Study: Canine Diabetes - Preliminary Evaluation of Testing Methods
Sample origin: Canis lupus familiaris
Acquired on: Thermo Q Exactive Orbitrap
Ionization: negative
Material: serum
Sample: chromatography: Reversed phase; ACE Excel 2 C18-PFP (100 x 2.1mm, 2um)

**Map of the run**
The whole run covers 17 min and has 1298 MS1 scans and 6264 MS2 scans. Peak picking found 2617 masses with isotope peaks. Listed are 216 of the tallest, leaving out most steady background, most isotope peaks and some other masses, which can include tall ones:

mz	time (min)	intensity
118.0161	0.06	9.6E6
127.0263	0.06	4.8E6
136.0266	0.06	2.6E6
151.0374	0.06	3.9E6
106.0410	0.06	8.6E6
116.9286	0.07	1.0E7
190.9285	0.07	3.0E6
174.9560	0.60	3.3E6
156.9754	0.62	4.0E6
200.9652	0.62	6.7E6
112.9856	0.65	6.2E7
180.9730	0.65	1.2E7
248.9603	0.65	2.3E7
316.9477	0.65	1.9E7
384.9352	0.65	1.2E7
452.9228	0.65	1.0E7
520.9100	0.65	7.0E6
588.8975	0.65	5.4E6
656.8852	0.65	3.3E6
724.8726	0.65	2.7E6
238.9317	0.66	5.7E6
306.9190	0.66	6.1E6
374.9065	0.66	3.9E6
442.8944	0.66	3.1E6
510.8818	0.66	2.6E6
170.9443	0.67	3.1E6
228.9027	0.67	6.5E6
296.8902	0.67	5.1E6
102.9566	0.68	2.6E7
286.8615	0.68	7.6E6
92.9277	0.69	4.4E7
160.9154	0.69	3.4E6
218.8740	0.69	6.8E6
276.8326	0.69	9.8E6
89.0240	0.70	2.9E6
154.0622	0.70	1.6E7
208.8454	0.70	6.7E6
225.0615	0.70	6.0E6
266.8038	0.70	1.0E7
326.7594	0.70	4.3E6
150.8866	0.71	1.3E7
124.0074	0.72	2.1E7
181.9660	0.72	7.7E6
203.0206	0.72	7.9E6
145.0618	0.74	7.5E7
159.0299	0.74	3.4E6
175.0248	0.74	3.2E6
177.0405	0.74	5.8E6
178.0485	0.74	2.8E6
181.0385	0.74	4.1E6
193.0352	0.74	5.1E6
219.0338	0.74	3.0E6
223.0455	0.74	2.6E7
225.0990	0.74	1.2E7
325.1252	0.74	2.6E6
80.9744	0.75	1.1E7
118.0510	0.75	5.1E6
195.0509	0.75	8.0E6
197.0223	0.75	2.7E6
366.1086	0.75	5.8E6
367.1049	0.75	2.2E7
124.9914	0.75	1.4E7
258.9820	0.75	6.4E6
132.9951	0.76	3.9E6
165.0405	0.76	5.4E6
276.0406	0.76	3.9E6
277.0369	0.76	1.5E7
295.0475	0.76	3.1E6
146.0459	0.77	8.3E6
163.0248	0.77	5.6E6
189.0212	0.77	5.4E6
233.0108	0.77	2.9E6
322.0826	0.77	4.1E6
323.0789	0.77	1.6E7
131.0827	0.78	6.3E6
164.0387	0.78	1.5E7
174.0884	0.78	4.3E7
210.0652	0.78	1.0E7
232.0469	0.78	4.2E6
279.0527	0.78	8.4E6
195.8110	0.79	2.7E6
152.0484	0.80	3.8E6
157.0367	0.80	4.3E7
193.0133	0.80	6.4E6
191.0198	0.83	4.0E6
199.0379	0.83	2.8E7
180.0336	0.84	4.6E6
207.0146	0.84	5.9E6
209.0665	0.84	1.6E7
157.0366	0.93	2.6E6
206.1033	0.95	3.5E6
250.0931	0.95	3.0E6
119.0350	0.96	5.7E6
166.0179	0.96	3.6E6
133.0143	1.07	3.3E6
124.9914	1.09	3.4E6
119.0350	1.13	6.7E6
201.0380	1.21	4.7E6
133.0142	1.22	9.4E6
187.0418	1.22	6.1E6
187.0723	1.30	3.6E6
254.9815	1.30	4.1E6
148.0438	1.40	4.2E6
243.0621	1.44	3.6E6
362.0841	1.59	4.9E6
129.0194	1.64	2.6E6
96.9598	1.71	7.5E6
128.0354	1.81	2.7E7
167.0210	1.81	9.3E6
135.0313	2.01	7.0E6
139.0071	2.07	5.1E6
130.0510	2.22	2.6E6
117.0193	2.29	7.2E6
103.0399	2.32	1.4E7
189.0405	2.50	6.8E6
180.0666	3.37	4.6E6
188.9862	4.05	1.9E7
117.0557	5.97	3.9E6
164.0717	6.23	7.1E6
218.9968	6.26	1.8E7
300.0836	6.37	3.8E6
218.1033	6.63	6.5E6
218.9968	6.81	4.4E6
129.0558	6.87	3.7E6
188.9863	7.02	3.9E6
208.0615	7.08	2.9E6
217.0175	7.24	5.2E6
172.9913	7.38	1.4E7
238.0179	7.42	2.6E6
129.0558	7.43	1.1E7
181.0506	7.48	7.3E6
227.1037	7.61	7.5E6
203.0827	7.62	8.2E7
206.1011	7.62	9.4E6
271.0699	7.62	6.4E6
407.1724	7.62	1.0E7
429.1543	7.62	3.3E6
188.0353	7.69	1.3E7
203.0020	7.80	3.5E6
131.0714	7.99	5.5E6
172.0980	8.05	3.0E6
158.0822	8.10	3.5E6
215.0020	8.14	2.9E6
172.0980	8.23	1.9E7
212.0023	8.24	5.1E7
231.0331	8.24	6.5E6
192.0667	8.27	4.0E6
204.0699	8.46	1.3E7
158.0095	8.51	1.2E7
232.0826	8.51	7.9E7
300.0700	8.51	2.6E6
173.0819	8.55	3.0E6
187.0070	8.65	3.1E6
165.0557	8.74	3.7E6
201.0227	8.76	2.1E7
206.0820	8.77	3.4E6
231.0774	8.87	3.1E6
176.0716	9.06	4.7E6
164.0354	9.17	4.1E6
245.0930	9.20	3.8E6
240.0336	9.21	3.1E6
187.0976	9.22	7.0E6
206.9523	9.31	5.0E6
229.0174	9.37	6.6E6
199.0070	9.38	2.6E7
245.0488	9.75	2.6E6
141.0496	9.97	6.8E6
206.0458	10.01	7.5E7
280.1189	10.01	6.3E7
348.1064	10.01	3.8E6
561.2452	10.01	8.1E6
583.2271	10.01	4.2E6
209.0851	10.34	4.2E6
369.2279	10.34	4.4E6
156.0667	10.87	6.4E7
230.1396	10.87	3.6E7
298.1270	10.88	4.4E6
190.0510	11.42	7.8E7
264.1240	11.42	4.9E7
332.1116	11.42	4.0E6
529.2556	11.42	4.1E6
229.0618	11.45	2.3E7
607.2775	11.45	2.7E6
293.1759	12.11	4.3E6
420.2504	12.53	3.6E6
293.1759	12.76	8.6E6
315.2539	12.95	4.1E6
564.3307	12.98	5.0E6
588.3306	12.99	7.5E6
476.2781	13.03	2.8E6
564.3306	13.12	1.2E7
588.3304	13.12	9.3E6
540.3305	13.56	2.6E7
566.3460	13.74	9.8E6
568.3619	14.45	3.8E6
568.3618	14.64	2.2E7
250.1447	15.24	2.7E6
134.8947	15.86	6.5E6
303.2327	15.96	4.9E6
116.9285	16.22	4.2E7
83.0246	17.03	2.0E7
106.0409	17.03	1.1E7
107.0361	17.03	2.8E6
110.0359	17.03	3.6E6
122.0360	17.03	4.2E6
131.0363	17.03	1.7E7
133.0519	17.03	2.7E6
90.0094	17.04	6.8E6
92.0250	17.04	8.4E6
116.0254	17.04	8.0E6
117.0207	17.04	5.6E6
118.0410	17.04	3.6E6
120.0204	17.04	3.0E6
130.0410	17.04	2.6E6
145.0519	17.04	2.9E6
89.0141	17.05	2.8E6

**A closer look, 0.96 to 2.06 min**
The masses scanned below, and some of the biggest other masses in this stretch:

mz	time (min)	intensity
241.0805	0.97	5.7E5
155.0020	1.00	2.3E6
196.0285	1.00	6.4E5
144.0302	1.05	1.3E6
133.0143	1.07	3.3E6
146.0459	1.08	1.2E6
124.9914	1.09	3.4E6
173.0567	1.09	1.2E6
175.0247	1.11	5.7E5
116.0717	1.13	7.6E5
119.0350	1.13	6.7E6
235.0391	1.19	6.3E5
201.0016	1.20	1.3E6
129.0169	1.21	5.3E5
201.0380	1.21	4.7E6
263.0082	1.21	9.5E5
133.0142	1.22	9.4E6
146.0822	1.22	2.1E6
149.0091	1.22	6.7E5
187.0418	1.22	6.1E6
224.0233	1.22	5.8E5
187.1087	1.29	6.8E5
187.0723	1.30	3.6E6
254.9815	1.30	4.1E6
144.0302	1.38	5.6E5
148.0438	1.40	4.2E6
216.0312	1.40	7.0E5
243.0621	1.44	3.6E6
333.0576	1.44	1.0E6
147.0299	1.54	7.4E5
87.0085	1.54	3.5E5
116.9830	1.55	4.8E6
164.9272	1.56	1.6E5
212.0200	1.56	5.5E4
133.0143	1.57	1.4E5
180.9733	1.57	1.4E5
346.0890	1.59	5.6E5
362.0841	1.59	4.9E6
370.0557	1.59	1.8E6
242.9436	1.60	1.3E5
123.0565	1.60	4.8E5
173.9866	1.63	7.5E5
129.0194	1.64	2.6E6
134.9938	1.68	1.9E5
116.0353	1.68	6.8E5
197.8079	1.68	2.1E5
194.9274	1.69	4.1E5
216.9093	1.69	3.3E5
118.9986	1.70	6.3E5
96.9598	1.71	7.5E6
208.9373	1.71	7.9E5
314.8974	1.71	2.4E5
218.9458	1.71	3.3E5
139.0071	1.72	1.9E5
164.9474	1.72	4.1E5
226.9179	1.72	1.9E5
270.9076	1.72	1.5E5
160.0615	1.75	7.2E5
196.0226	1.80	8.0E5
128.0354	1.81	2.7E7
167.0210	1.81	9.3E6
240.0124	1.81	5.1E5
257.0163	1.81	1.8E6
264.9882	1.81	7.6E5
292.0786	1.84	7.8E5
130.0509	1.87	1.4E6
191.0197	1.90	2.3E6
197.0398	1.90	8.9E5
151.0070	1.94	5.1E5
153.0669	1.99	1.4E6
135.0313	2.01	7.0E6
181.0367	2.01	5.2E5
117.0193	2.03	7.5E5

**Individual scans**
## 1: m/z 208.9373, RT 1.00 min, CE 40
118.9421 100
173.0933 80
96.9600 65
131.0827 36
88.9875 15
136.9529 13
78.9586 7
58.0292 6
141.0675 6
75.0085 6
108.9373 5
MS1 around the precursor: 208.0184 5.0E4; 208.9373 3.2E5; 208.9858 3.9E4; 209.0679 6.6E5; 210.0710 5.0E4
Reads as inorganic or metal-containing ion. The spectrum may be mixed.

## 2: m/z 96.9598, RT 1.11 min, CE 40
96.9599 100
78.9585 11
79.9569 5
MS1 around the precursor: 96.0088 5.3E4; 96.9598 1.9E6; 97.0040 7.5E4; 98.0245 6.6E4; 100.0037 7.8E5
The ion is HO4S-. May be an in-source fragment.

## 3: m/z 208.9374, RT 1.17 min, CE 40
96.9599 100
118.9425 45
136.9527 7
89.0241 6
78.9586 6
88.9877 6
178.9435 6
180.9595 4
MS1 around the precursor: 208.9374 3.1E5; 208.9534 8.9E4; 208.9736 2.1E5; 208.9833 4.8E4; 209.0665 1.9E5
Reads as inorganic or metal-containing ion. The spectrum may be mixed.

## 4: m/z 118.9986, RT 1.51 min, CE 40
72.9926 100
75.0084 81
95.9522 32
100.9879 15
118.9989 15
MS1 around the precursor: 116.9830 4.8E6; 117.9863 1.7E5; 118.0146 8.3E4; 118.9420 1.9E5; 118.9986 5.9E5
The ion is C3H3O5-.
Peak assignments:
118.9989 C3H3O5- (precursor)
100.9879 C3HO4- (H2O lost)
75.0084 C2H3O3- (CO2 lost)
72.9926 C2HO3- (CH2O2 lost)

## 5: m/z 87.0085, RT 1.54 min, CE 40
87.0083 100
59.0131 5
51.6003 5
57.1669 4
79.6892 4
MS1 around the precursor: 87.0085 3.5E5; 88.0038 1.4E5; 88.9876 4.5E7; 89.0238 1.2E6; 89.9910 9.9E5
The ion is C3H3O3-. Another ion of the same compound would help confirm this.

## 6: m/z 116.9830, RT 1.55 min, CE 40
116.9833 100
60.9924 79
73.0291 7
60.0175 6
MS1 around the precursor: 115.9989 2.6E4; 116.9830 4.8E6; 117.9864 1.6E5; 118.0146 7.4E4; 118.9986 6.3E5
Likely formula C3H2O5 ([M-H]-, ion C3HO5-). Class: Carboxylic acids and derivatives.
Peak assignments:
116.9833 C3HO5- (precursor)
60.9924 CHO3- (C2O2 lost)
Structure candidates for C3H2O5 [M-H]-, most likely first:
O=C1OC(=O)C(O)O1 (in silico) (0.12)
carboxy 2-oxoacetate, O=CC(=O)OC(=O)O (0.11)
none of these (0.77)

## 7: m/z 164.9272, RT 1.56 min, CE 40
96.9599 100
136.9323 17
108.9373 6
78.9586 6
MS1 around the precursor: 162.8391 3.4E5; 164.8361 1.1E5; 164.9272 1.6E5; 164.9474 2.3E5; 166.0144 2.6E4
Reads as inorganic or metal-containing ion. The spectrum may be mixed.

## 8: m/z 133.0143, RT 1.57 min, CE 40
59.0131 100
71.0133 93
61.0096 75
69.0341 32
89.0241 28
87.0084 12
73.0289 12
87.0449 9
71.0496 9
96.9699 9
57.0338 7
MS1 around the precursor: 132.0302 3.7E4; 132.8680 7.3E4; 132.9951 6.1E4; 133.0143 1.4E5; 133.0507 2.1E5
The ion is C4H5O5-.
Peak assignments:
89.0241 C3H5O3- (CO2 lost)
87.0084 C3H3O3- (CH2O2 lost)
71.0133 C3H3O2- (CH2O3 lost)
59.0131 C2H3O2- (C2H2O3 lost)

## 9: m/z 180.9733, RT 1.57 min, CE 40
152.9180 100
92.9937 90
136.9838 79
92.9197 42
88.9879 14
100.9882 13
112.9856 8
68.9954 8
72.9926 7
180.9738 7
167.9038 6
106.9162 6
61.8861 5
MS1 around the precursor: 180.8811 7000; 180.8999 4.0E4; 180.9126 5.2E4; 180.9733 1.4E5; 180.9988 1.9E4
Reads as inorganic or metal-containing ion.

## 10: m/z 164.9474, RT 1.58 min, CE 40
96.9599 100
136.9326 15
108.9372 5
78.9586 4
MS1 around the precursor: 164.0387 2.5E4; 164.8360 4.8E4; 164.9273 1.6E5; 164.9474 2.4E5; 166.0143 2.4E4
Reads as inorganic or metal-containing ion. The spectrum may be mixed.

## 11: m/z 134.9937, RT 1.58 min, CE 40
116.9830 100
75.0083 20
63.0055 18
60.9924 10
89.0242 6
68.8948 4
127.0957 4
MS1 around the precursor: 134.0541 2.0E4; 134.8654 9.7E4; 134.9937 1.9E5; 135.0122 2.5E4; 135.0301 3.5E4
Best ion formula, uncertain: C3H3O6-.
Peak assignments:
116.9830 C3HO5- (H2O lost)
60.9924 CHO3- (C2H2O3 lost)

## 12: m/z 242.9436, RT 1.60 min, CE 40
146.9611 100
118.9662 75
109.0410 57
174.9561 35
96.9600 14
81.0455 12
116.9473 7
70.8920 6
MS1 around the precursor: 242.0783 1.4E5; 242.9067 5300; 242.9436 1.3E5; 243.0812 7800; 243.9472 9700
Reads as inorganic or metal-containing ion.

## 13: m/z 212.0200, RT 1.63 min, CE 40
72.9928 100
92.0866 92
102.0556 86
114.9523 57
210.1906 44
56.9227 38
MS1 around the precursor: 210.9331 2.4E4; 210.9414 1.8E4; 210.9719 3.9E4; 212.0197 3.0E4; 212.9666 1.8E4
Best ion formula, uncertain: C8H6NO6-. Some main peaks are unassigned, so the spectrum may be mixed.

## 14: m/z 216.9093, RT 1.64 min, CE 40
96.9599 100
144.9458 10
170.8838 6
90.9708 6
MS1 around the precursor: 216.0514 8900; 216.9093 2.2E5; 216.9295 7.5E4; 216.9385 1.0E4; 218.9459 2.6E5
Reads as inorganic or metal-containing ion.

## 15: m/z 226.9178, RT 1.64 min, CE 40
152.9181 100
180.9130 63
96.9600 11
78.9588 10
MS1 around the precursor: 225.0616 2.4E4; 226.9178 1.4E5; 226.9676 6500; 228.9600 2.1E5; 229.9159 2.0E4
Reads as inorganic or metal-containing ion.

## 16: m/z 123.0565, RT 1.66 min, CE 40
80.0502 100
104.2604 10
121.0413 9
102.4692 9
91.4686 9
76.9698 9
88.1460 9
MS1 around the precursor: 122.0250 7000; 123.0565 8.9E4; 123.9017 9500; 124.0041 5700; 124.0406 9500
Likely formula C6H8N2O ([M-H]-, ion C6H7N2O-).
Peak assignments:
80.0502 C5H6N- (HNCO lost)
Structure candidates for C6H8N2O [M-H]-, most likely first:
2,4-diaminophenol, Nc1ccc(O)c(N)c1 (0.11)
none of these (0.89)

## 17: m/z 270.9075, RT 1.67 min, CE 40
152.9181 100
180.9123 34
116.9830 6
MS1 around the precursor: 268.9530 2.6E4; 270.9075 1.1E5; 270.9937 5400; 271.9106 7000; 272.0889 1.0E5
Reads as inorganic or metal-containing ion.

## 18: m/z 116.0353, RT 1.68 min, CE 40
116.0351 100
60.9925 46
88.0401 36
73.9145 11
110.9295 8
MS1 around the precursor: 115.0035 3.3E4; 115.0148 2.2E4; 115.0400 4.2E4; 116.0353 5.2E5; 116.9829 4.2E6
Likely formula C4H7NO3 ([M-H]-, ion C4H6NO3-).
Peak assignments:
116.0351 C4H6NO3- (precursor)
88.0401 C3H6NO2- (CO lost)
60.9925 CHO3- (C3H5N lost)
Structure candidates for C4H7NO3 [M-H]-, most likely first:
2-formamidopropanoic acid, CC(NC=O)C(=O)O (0.26)
N-formyl-2-hydroxypropanamide, CC(O)C(=O)NC=O (0.07)
2-[formyl(methyl)amino]acetic acid, CN(C=O)CC(=O)O (0.04)
none of these (0.63)

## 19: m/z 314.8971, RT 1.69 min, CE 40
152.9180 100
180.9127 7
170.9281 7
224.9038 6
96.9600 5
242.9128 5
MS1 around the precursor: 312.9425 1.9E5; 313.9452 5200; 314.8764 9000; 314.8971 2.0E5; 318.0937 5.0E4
Reads as inorganic or metal-containing ion.

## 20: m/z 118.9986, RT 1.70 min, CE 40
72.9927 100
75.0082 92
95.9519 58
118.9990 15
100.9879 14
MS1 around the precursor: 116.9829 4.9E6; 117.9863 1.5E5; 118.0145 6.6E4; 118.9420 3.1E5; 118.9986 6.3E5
The ion is C3H3O5-.
Peak assignments:
118.9990 C3H3O5- (precursor)
100.9879 C3HO4- (H2O lost)
75.0082 C2H3O3- (CO2 lost)
72.9927 C2HO3- (CH2O2 lost)

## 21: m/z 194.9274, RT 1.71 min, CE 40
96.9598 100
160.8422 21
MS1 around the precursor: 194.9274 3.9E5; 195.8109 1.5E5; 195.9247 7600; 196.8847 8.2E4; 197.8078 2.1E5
Reads as inorganic or metal-containing ion. This scan alone may not settle the call.

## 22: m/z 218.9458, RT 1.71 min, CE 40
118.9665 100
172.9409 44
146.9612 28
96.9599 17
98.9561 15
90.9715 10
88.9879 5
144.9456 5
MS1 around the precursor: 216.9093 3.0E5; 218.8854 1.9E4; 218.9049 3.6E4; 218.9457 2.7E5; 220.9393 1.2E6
Reads as inorganic or metal-containing ion.

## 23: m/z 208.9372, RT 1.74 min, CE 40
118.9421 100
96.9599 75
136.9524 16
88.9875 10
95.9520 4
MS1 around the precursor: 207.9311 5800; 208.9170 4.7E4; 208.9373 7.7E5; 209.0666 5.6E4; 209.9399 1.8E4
Reads as inorganic or metal-containing ion.

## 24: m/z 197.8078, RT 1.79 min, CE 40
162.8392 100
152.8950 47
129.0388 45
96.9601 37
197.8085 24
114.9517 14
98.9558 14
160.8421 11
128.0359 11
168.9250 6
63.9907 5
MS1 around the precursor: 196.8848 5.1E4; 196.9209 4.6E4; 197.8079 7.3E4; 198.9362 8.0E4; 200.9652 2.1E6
Reads as inorganic or metal-containing ion.

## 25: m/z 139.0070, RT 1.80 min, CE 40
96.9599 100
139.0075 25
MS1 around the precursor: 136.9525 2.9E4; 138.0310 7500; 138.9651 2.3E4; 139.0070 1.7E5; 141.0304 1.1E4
Likely formula C3H8O4S ([M-H]-, ion C3H7O4S-). Class: Organic sulfuric acids and derivatives.
Peak assignments:
139.0075 C3H7O4S- (precursor)
96.9599 HO4S- (C3H6 lost)
Structure candidates for C3H8O4S [M-H]-, most likely first:
propan-2-yl hydrogen sulfate, CC(C)OS(=O)(=O)O (0.26)
propyl hydrogen sulfate, CCCOS(=O)(=O)O (0.19)
none of these (0.55)

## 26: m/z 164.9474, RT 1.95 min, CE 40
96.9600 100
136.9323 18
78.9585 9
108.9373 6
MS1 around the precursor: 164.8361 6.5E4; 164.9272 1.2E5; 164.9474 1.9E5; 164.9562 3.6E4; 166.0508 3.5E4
Reads as inorganic or metal-containing ion. The spectrum may be mixed.

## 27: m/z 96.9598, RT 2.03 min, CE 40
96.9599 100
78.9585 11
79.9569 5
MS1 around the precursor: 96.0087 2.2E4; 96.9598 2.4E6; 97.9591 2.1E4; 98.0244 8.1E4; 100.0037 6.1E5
Best ion formula, uncertain: HO4S-. May be an in-source fragment.

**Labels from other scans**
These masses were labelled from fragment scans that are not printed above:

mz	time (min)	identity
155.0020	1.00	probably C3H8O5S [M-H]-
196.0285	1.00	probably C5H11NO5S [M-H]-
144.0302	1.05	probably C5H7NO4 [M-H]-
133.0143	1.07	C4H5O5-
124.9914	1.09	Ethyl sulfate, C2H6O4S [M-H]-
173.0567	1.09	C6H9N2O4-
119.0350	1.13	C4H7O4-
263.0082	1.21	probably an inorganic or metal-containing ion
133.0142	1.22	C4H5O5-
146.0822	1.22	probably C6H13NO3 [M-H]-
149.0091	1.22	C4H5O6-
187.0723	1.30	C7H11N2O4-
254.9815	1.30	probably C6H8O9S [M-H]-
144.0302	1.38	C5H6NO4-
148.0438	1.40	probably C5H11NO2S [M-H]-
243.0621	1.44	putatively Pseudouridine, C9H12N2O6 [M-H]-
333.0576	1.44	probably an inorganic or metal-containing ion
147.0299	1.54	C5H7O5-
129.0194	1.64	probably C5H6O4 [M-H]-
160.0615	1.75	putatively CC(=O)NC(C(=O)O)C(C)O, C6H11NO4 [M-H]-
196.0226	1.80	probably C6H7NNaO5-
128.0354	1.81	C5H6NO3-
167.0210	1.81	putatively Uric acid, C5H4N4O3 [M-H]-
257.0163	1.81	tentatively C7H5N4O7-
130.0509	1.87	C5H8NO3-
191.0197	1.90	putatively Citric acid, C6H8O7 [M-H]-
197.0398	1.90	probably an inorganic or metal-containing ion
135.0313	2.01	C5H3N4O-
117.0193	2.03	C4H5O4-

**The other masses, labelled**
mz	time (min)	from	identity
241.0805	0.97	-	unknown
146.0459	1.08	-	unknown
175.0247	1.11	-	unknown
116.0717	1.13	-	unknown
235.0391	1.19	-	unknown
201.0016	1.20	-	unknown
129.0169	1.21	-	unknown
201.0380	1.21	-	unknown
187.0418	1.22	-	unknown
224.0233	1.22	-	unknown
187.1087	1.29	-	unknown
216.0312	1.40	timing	probably [M-H+HCOONa]- of the molecule that gives 148.0438 (C5H11NO2S)
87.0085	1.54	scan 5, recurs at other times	probably C3H3O3- (perhaps background, or a peak's tail)
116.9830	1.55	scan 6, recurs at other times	probably C3H2O5 [M-H]- (perhaps background, or a peak's tail)
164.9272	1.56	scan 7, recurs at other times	probably an inorganic or metal-containing ion (perhaps background, or a peak's tail)
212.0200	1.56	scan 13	tentatively C8H6NO6- (the spectrum may be mixed)
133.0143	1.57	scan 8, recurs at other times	C4H5O5- (perhaps background, or a peak's tail)
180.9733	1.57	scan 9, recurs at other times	probably an inorganic or metal-containing ion (perhaps background, or a peak's tail)
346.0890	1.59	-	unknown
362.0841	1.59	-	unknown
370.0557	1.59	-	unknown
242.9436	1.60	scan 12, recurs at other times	probably an inorganic or metal-containing ion (perhaps background, or a peak's tail)
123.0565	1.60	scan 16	probably C6H8N2O [M-H]-
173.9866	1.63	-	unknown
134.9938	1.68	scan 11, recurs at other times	tentatively C3H3O6- (perhaps background, or a peak's tail)
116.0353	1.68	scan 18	probably C4H7NO3 [M-H]-
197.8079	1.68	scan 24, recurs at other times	probably an inorganic or metal-containing ion (perhaps background, or a peak's tail)
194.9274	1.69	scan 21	probably an inorganic or metal-containing ion
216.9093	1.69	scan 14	probably an inorganic or metal-containing ion
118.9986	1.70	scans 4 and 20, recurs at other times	C3H3O5- (perhaps background, or a peak's tail)
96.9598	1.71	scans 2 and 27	probably HO4S-
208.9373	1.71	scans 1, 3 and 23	probably an inorganic or metal-containing ion
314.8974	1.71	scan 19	probably an inorganic or metal-containing ion
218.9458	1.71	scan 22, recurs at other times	probably an inorganic or metal-containing ion (perhaps background, or a peak's tail)
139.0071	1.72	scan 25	probably C3H8O4S [M-H]-
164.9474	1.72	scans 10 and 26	probably an inorganic or metal-containing ion
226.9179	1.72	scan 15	probably an inorganic or metal-containing ion
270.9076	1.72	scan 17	probably an inorganic or metal-containing ion
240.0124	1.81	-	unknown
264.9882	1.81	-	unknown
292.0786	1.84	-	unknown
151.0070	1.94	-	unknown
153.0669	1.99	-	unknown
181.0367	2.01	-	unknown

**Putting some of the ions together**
- At 1.40 min, 2 masses probably come from one molecule, C5H11NO2S: 148.0438 [M-H]- and 216.0312 [M-H+HCOONa]-.